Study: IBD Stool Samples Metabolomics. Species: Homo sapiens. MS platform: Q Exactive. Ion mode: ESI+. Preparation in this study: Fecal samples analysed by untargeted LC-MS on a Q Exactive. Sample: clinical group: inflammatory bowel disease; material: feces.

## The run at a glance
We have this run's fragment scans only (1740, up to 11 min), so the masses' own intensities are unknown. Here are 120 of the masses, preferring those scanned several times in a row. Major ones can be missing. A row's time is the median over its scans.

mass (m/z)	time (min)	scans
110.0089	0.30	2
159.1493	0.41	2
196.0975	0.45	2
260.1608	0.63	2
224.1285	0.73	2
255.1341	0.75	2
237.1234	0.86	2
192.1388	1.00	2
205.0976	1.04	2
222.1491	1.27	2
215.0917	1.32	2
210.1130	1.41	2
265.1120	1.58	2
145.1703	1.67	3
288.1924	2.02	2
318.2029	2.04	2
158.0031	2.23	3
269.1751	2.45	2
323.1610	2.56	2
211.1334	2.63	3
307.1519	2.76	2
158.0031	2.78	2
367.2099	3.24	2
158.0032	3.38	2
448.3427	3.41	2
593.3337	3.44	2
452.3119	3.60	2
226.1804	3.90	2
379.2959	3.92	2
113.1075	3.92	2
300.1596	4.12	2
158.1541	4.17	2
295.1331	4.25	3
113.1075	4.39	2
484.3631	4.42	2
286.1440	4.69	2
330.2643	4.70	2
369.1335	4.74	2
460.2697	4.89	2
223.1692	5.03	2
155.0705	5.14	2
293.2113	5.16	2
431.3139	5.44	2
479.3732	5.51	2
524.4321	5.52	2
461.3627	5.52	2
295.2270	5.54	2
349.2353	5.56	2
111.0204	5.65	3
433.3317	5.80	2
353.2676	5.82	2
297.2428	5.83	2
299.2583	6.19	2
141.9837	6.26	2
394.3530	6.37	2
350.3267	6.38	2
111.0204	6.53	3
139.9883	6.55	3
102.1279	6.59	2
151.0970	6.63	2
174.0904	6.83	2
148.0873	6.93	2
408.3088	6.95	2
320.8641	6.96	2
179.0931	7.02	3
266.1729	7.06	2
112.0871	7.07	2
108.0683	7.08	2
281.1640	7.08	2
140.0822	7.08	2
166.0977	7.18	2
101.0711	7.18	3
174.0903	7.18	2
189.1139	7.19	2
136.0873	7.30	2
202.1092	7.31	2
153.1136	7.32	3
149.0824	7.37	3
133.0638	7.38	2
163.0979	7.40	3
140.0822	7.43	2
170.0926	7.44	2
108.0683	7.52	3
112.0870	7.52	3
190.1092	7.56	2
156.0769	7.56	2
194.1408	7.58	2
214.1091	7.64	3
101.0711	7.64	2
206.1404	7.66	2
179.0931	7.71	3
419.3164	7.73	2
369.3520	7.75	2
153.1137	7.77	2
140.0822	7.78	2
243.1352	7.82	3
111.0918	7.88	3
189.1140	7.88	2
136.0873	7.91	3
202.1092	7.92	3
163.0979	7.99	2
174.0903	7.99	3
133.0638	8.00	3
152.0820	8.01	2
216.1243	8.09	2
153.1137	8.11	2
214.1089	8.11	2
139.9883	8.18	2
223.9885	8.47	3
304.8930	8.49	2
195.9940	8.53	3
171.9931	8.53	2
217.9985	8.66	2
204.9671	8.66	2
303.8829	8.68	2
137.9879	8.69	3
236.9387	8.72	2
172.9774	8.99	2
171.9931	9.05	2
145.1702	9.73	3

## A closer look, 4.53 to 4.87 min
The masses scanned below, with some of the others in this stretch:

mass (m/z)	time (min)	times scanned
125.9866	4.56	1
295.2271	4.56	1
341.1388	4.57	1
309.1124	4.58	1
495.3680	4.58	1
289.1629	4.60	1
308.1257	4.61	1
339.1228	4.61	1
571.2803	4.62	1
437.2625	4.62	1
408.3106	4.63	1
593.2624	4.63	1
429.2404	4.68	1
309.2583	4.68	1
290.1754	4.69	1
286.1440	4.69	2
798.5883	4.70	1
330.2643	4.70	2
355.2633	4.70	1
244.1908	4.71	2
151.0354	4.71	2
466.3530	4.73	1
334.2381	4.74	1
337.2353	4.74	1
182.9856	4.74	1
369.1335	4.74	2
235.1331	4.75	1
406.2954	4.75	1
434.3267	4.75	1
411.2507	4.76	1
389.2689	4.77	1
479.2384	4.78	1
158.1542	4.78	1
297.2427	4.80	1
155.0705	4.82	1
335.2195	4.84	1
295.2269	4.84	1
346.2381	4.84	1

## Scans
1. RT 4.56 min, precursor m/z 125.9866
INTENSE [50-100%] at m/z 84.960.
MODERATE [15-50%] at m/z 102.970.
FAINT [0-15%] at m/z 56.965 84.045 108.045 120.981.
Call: Likely calcium adduct ion: CaC3H4NO2+.

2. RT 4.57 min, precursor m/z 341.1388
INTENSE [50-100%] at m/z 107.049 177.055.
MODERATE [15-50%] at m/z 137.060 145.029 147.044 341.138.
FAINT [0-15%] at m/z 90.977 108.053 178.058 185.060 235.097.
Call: [M+H]+ of C20H20O5; best candidate, uncertain: COc1cc(C=CC(=O)CC(=O)CCc2ccc(O)cc2)ccc1O. Likely class: Diarylheptanoids.
Structure candidates for C20H20O5 [M+H]+, most likely first:
COc1cc(C=CC(=O)CC(=O)CCc2ccc(O)cc2)ccc1O: 0.53
other: 0.47
Assigned peaks:
341.138 C20H21O5+ precursor
235.097 C13H15O4+ (loss of C7H6O)
185.060 C12H9O2+ (loss of C8H12O3)
177.055 C10H9O3+ (loss of C10H12O2)
147.044 C9H7O2+ (loss of C11H14O3)
145.029 C9H5O2+ (loss of C11H16O3)
137.060 C8H9O2+
107.049 C7H7O+

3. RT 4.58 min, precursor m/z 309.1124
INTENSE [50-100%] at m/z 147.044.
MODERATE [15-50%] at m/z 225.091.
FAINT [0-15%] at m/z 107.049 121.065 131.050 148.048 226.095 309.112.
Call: Level 2: Bisdemethoxycurcumin | C19H16O4 | [M+H]+ | O=C(C=Cc1ccc(O)cc1)CC(=O)C=Cc1ccc(O)cc1 The spectrum does not separate it from 5-hydroxy-1,7-bis(4-hydroxyphenyl)hepta-1,4,6-trien-3-one (O=C(C=Cc1ccc(O)cc1)C=C(O)C=Cc1ccc(O)cc1). Compound class: Phenylpropanoids and polyketides / Diarylheptanoids.
Assigned peaks:
309.112 C19H17O4+ precursor
225.091 C15H13O2+ (loss of C4H4O2)
147.044 C9H7O2+ (loss of C10H10O2)
131.050 C9H7O+ (loss of C10H10O3)
121.065 C8H9O+ (loss of C11H8O3)
107.049 C7H7O+

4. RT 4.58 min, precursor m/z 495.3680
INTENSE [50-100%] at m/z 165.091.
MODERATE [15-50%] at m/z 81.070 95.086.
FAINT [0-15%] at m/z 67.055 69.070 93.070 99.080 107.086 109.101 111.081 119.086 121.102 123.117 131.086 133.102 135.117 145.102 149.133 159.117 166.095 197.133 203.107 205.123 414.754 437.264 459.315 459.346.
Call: C29H51O6+; most likely C29H50O6 as [M+H]+. No structure assigned. Likely class: Prenol lipids.
Assigned peaks:
205.123 C13H17O2+
203.107 C13H15O2+
197.133 C15H17+
165.091 C10H13O2+
159.117 C12H15+
149.133 C11H17+
145.102 C11H13+
135.117 C10H15+
133.102 C10H13+
131.086 C10H11+
123.117 C9H15+
121.102 C9H13+
119.086 C9H11+
111.081 C7H11O+
109.101 C8H13+
107.086 C8H11+
99.080 C6H11O+
95.086 C7H11+
93.070 C7H9+
81.070 C6H9+
69.070 C5H9+
67.055 C5H7+

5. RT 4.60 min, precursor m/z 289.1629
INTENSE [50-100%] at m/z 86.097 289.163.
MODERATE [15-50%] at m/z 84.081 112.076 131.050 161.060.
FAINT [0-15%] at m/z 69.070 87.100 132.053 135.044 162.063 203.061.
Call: Tentatively Piperanine, O=C(C=CCCc1ccc2c(c1)OCO2)N1CCCCC1 or a related isomer (C17H21NO3, [M+H]+). What was isolated is the M+1 isotope of that ion.

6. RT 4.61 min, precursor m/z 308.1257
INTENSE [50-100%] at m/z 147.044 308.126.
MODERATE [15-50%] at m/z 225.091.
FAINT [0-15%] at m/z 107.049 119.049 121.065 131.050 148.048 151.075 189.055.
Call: Ion formula probably C17H19NNaO3+. A better scan would help confirm this.
Assigned peaks:
308.126 C17H19NNaO3+ precursor
225.091 C15H13O2+ (loss of C2H6NNaO)
189.055 C11H9O3+ (loss of C6H10NNa)
151.075 C9H11O2+ (loss of C8H8NNaO)
147.044 C9H7O2+ (loss of C8H12NNaO)
131.050 C9H7O+ (loss of C8H12NNaO2)
121.065 C8H9O+ (loss of C9H10NNaO2)
119.049 C8H7O+ (loss of C9H12NNaO2)
107.049 C7H7O+

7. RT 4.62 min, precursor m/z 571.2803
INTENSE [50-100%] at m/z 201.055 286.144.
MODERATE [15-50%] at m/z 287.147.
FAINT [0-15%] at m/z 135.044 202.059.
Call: Composition C34H39N2O6+; not identified further. Likely class: Benzodioxoles.
Assigned peaks:
286.144 C17H20NO3+
201.055 C12H9O3+
135.044 C8H7O2+

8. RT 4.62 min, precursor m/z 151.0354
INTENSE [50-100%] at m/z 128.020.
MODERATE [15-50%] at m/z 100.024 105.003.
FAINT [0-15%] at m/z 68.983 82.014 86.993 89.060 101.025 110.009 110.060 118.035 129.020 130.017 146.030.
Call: Likely magnesium adduct ion: MgC5H7N2O2+.

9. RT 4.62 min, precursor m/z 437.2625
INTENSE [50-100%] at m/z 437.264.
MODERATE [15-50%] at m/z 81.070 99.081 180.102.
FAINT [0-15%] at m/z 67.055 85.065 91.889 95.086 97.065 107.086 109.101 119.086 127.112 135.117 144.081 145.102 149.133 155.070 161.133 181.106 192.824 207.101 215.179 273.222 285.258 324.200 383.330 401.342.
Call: Tentative formulas, best first: C21H38N2NaO6+ 0.14. Low-mass fragments fit 161.133 C12H17+, 155.070 C8H11O3+, 149.133 C11H17+, 145.102 C11H13+, 144.081 C10H10N+, 135.117 C10H15+, 127.112 C8H15O+, 119.086 C9H11+, 109.101 C8H13+, 107.086 C8H11+, 99.081 C6H11O+, 97.065 C6H9O+, 95.086 C7H11+, 85.065 C5H9O+, 81.070 C6H9+, 67.055 C5H7+.

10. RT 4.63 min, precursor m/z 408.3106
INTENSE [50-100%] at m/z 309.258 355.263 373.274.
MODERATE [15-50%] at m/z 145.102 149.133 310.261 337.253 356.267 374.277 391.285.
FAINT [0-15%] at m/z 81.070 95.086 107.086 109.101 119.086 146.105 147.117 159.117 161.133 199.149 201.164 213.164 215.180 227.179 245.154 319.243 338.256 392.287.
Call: [M+NH4]+ of C24H38O4. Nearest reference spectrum 12-Ketolithocholic acid, CC(CCC(=O)O)C1CCC2C3CCC4CC(O)CCC4(C)C3CC(=O)C12C; the fit is partial, so an isomer is as likely.
Assigned peaks:
391.285 C24H39O4+ (loss of NH3)
373.274 C24H37O3+ (loss of H2O + NH3)
355.263 C24H35O2+ (loss of 2 H2O + NH3)
337.253 C24H33O+
309.258 C23H33+
215.180 C16H23+ (loss of C8H19NO4)
213.164 C16H21+
201.164 C15H21+
199.149 C15H19+
161.133 C12H17+
159.117 C12H15+
149.133 C11H17+
147.117 C11H15+
145.102 C11H13+
119.086 C9H11+
109.101 C8H13+
107.086 C8H11+
95.086 C7H11+
81.070 C6H9+

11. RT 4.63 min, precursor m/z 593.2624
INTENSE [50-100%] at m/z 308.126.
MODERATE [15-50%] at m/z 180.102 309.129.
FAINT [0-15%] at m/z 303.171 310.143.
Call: Composition C34H38N2NaO6+; not identified further. This ion alone may not settle the call.
Assigned peaks:
310.143 C17H21NNaO3+
308.126 C17H19NNaO3+
303.171 C17H23N2O3+
180.102 C10H14NO2+

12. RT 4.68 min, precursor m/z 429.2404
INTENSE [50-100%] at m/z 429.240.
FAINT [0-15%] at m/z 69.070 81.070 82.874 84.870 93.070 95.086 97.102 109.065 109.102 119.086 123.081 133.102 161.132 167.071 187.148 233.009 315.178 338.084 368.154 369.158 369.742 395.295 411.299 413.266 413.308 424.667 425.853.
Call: Elutes with scan 10, and the two masses fit one molecule, C24H38O4, as [M+NH4]+ there and [M+K]+ here. So this ion is probably C24H38KO4+.

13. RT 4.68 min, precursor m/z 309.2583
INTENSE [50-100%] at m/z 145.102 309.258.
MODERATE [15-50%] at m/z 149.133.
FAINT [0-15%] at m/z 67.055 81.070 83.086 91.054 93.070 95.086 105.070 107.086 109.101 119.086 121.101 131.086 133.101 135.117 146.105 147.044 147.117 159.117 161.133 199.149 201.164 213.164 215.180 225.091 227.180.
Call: Tentative formulas, best first: C23H33+ 0.83. Under C23H33+: fragments: 227.180 C17H23+, 215.180 C16H23+, 213.164 C16H21+, 201.164 C15H21+, 199.149 C15H19+, 161.133 C12H17+, 159.117 C12H15+, 149.133 C11H17+, 147.117 C11H15+, 145.102 C11H13+, 135.117 C10H15+, 133.101 C10H13+, 131.086 C10H11+, 121.101 C9H13+, 119.086 C9H11+, 109.101 C8H13+, 107.086 C8H11+, 105.070 C8H9+, 95.086 C7H11+, 93.070 C7H9+, 91.054 C7H7+, 83.086 C6H11+, 81.070 C6H9+, 67.055 C5H7+.

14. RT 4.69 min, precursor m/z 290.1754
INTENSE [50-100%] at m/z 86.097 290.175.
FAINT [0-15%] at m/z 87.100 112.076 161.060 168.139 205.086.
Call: Level 2: Tetrahydropiperine | C17H23NO3 | [M+H]+ | O=C(CCCCc1ccc2c(c1)OCO2)N1CCCCC1.
Assigned peaks:
290.175 C17H24NO3+ precursor
205.086 C12H13O3+ (loss of C5H11N)
168.139 C10H18NO+ (loss of C7H6O2)
161.060 C10H9O2+ (loss of C7H15NO)
112.076 C6H10NO+ (loss of C11H14O2)
86.097 C5H12N+

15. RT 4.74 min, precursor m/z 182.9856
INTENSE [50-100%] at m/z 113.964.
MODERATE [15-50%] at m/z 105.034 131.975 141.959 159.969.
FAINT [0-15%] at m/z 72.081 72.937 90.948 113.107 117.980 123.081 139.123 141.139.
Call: Likely inorganic or metal-containing ion.

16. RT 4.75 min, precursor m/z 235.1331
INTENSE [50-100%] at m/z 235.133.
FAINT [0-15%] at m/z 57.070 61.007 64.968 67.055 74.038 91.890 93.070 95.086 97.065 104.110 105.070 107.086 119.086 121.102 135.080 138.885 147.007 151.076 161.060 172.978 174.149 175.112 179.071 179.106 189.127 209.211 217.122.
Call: C14H19O3+; most likely C14H18O3 as [M+H]+. No structure assigned.
Structure candidates for C14H18O3 [M+H]+, most likely first:
CC(C)=CCCC1=CCC2C(=O)OC(=O)C2C1: 0.20
CC(C)=CCC1C(C)=CCC2C(=O)OC(=O)C21: 0.09
CC(C)=CC1C=C(C)C(C)C2C(=O)OC(=O)C12: 0.07
CC(C)=CC1=C(C)C(C)C2C(=O)OC(=O)C2C1: 0.06
CC(C)=CC1C=CC(C)(C)C2C(=O)OC(=O)C12: 0.03
other: 0.55
Assigned peaks:
235.133 C14H19O3+ precursor
217.122 C14H17O2+ (loss of H2O)
189.127 C13H17O+ (loss of CH2O2)
179.106 C11H15O2+ (loss of C3H4O)
179.071 C10H11O3+ (loss of C4H8)
175.112 C12H15O+ (loss of C2H4O2)
161.060 C10H9O2+ (loss of C4H10O)
151.076 C9H11O2+ (loss of C5H8O)
135.080 C9H11O+ (loss of C5H8O2)
121.102 C9H13+ (loss of C5H6O3)
119.086 C9H11+ (loss of C5H8O3)
107.086 C8H11+ (loss of C6H8O3)
105.070 C8H9+ (loss of C6H10O3)
97.065 C6H9O+ (loss of C8H10O2)
95.086 C7H11+ (loss of C7H8O3)
93.070 C7H9+ (loss of C7H10O3)
67.055 C5H7+ (loss of C9H12O3)
57.070 C4H9+ (loss of C10H10O3)

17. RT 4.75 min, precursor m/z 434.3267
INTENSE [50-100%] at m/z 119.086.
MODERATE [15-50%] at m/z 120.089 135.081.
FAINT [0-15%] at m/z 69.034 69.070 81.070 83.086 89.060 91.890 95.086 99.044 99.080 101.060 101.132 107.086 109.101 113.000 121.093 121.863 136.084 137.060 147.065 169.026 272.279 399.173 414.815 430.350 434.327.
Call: Composition C26H44NO4+; not identified further. A better scan would help confirm this.
Assigned peaks:
434.327 C26H44NO4+ precursor
147.065 C6H11O4+
137.060 C8H9O2+
135.081 C9H11O+
119.086 C9H11+
109.101 C8H13+
107.086 C8H11+
101.060 C5H9O2+
99.080 C6H11O+
99.044 C5H7O2+
95.086 C7H11+
83.086 C6H11+
81.070 C6H9+
69.070 C5H9+
69.034 C4H5O+

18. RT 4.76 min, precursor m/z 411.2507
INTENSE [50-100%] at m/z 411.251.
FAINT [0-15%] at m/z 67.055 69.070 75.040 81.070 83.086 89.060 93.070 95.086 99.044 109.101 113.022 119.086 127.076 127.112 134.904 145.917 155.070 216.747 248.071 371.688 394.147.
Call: Ion formula probably C24H36NaO4+. A better scan would help confirm this.
Structure candidates for C24H36O4 [M+Na]+, most likely first:
5,7-dihydroxy-2-pentadecylchromen-4-one, CCCCCCCCCCCCCCCc1cc(=O)c2c(O)cc(O)cc2o1: 0.11
other: 0.89
Assigned peaks:
411.251 C24H36NaO4+ precursor
155.070 C8H11O3+
127.112 C8H15O+
127.076 C7H11O2+
119.086 C9H11+
113.022 C3H6NaO3+
109.101 C8H13+
99.044 C5H7O2+
95.086 C7H11+
93.070 C7H9+
83.086 C6H11+
81.070 C6H9+
69.070 C5H9+
67.055 C5H7+

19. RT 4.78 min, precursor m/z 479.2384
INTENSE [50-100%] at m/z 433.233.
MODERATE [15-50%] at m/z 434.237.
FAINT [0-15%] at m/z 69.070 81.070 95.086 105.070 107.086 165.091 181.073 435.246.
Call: Precursor loses CH2O2 to 433.233. Low-mass fragments fit 107.086 C8H11+, 105.070 C8H9+, 95.086 C7H11+, 81.070 C6H9+.

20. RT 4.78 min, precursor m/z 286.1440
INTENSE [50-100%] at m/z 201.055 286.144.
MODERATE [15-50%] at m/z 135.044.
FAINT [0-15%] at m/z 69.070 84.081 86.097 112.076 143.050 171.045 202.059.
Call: [M+H]+, C17H19NO3, O=C(C=CC=Cc1ccc2c(c1)OCO2)N1CCCCC1, Piperine [level 2]. Compound class: Alkaloids and derivatives.
Assigned peaks:
286.144 C17H20NO3+ precursor
201.055 C12H9O3+ (loss of C5H11N)
171.045 C11H7O2+ (loss of C6H13NO)
143.050 C10H7O+ (loss of C7H13NO2)
135.044 C8H7O2+ (loss of C9H13NO)
112.076 C6H10NO+ (loss of C11H10O2)
86.097 C5H12N+
84.081 C5H10N+ tetrahydropyridinium (piperidine type)
69.070 C5H9+

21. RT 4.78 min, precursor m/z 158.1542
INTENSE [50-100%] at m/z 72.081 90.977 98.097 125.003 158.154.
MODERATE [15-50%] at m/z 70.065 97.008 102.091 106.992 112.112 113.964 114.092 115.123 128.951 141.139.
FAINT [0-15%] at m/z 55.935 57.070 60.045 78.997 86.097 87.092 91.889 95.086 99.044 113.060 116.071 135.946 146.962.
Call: C9H20NO+; most likely C9H19NO as [M+H]+. No structure assigned.

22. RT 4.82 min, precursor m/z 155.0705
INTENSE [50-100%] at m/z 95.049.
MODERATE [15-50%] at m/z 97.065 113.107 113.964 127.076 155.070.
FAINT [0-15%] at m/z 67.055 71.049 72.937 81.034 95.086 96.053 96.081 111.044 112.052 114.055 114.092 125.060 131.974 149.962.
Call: C8H11O3+; most likely C8H10O3 as [M+H]+. No structure assigned.
Assigned peaks:
155.070 C8H11O3+ precursor
127.076 C7H11O2+ (loss of CO)
125.060 C7H9O2+ (loss of CH2O)
111.044 C6H7O2+ (loss of C2H4O)
97.065 C6H9O+ (loss of C2H2O2)
95.049 C6H7O+ (loss of C2H4O2)
81.034 C5H5O+ (loss of C3H6O2)
71.049 C4H7O+ (loss of C4H4O2)
67.055 C5H7+ (loss of C3H4O3)

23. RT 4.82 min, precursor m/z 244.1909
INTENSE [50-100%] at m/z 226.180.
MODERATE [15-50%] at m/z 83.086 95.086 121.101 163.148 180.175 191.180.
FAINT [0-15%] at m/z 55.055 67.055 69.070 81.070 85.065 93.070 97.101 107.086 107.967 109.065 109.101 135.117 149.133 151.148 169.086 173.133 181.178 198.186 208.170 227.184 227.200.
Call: C13H26NO3+; most likely C13H25NO3 as [M+H]+. No structure assigned. Likely class: Fatty Acyls.
Structure candidates for C13H25NO3 [M+H]+, most likely first:
13-amino-13-oxotridecanoic acid, NC(=O)CCCCCCCCCCCC(=O)O (in silico): 0.21
other: 0.79
Assigned peaks:
226.180 C13H24NO2+ (loss of H2O)
208.170 C13H22NO+ (loss of 2 H2O)
198.186 C12H24NO+ (loss of CH2O2)
180.175 C12H22N+ (loss of CH2O2 + H2O)
173.133 C13H17+
163.148 C12H19+
151.148 C11H19+ (loss of C2H7NO3)
149.133 C11H17+
135.117 C10H15+
121.101 C9H13+
109.101 C8H13+ (loss of C5H13NO3)
109.065 C7H9O+
107.086 C8H11+
97.101 C7H13+ (loss of C6H13NO3)
95.086 C7H11+ (loss of C6H15NO3)
93.070 C7H9+
85.065 C5H9O+ (loss of C8H17NO2)
83.086 C6H11+ (loss of C7H15NO3)
81.070 C6H9+ (loss of C7H17NO3)
69.070 C5H9+ (loss of C8H17NO3)
67.055 C5H7+ (loss of C8H19NO3)
55.055 C4H7+ (loss of C9H19NO3)

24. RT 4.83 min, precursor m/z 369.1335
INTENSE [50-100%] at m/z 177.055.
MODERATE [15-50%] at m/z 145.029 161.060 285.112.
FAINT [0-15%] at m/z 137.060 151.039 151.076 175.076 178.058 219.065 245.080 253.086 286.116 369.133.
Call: [M+H]+ of curcumin (C21H20O6); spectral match. COc1cc(C=CC(=O)CC(=O)C=Cc2ccc(O)c(OC)c2)ccc1O Could also be COc1cc(C=CC(=O)C=C(O)C=Cc2ccc(O)c(OC)c2)ccc1O.
Assigned peaks:
369.133 C21H21O6+ precursor
285.112 C17H17O4+ (loss of C4H4O2)
253.086 C16H13O3+ (loss of C5H8O3)
245.080 C14H13O4+ (loss of C7H8O2)
219.065 C12H11O4+ (loss of C9H10O2)
177.055 C10H9O3+ (loss of C11H12O3)
175.076 C11H11O2+ (loss of C10H10O4)
161.060 C10H9O2+
151.076 C9H11O2+
151.039 C8H7O3+
145.029 C9H5O2+
137.060 C8H9O2+

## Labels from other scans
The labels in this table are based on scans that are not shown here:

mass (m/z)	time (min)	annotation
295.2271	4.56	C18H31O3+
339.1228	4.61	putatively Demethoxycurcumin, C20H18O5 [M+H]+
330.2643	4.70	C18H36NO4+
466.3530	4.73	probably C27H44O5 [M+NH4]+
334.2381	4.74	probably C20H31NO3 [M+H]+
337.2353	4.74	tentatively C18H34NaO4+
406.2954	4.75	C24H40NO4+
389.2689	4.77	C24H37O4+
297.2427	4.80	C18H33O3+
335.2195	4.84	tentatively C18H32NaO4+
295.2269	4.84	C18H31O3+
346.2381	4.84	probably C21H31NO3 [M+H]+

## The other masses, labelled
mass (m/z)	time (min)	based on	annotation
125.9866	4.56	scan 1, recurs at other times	probably a calcium adduct ion (perhaps background, or a peak's tail)
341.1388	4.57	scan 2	tentatively COc1cc(C=CC(=O)CC(=O)CCc2ccc(O)cc2)ccc1O, C20H20O5 [M+H]+
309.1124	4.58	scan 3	putatively Bisdemethoxycurcumin or an isomer, C19H16O4 [M+H]+
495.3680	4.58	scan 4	probably C29H50O6 [M+H]+
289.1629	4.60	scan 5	perhaps an isotope peak of C17H22NO3+
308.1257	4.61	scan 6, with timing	probably [M+Na]+ of the molecule that gives 286.1440 (putatively Piperine)
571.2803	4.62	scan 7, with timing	probably [2M+H]+ of the molecule that gives 286.1440 (putatively Piperine)
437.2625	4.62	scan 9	not assigned
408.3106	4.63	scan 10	tentatively 12-Ketolithocholic acid or an isomer, C24H38O4 [M+NH4]+
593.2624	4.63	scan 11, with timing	probably [2M+Na]+ of the molecule that gives 286.1440 (putatively Piperine)
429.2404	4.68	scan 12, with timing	probably [M+K]+ of the molecule that gives 408.3106 (tentatively 12-Ketolithocholic acid or an isomer)
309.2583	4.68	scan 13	not assigned
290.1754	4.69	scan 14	putatively Tetrahydropiperine, C17H23NO3 [M+H]+
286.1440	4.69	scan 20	putatively Piperine, C17H19NO3 [M+H]+
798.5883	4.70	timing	probably [2M+NH4]+ of the molecule that gives 408.3106 (tentatively 12-Ketolithocholic acid or an isomer)
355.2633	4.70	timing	probably [M+H-2H2O]+ of the molecule that gives 408.3106 (tentatively 12-Ketolithocholic acid or an isomer)
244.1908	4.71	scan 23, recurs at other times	probably C13H25NO3 [M+H]+ (perhaps background, or a peak's tail)
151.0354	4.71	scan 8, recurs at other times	probably a magnesium adduct ion (perhaps background, or a peak's tail)
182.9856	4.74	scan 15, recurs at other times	probably an inorganic or metal-containing ion (perhaps background, or a peak's tail)
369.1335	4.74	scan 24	putatively curcumin or an isomer, C21H20O6 [M+H]+
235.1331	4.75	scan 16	probably C14H18O3 [M+H]+
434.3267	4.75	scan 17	probably C26H44NO4+
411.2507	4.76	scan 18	tentatively C24H36NaO4+
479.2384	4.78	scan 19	not assigned
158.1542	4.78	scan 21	probably C9H19NO [M+H]+
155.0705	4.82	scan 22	probably C8H10O3 [M+H]+

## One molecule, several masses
- At 4.63 min, 4 masses probably come from one molecule, tentatively 12-Ketolithocholic acid or an isomer (C24H38O4): 408.3106 [M+NH4]+, 429.2404 [M+K]+, 355.2633 [M+H-2H2O]+ and 798.5883 [2M+NH4]+.
- At 4.69 min, 4 masses probably come from one molecule, putatively Piperine (C17H19NO3): 286.1440 [M+H]+, 308.1257 [M+Na]+, 571.2803 [2M+H]+ and 593.2624 [2M+Na]+.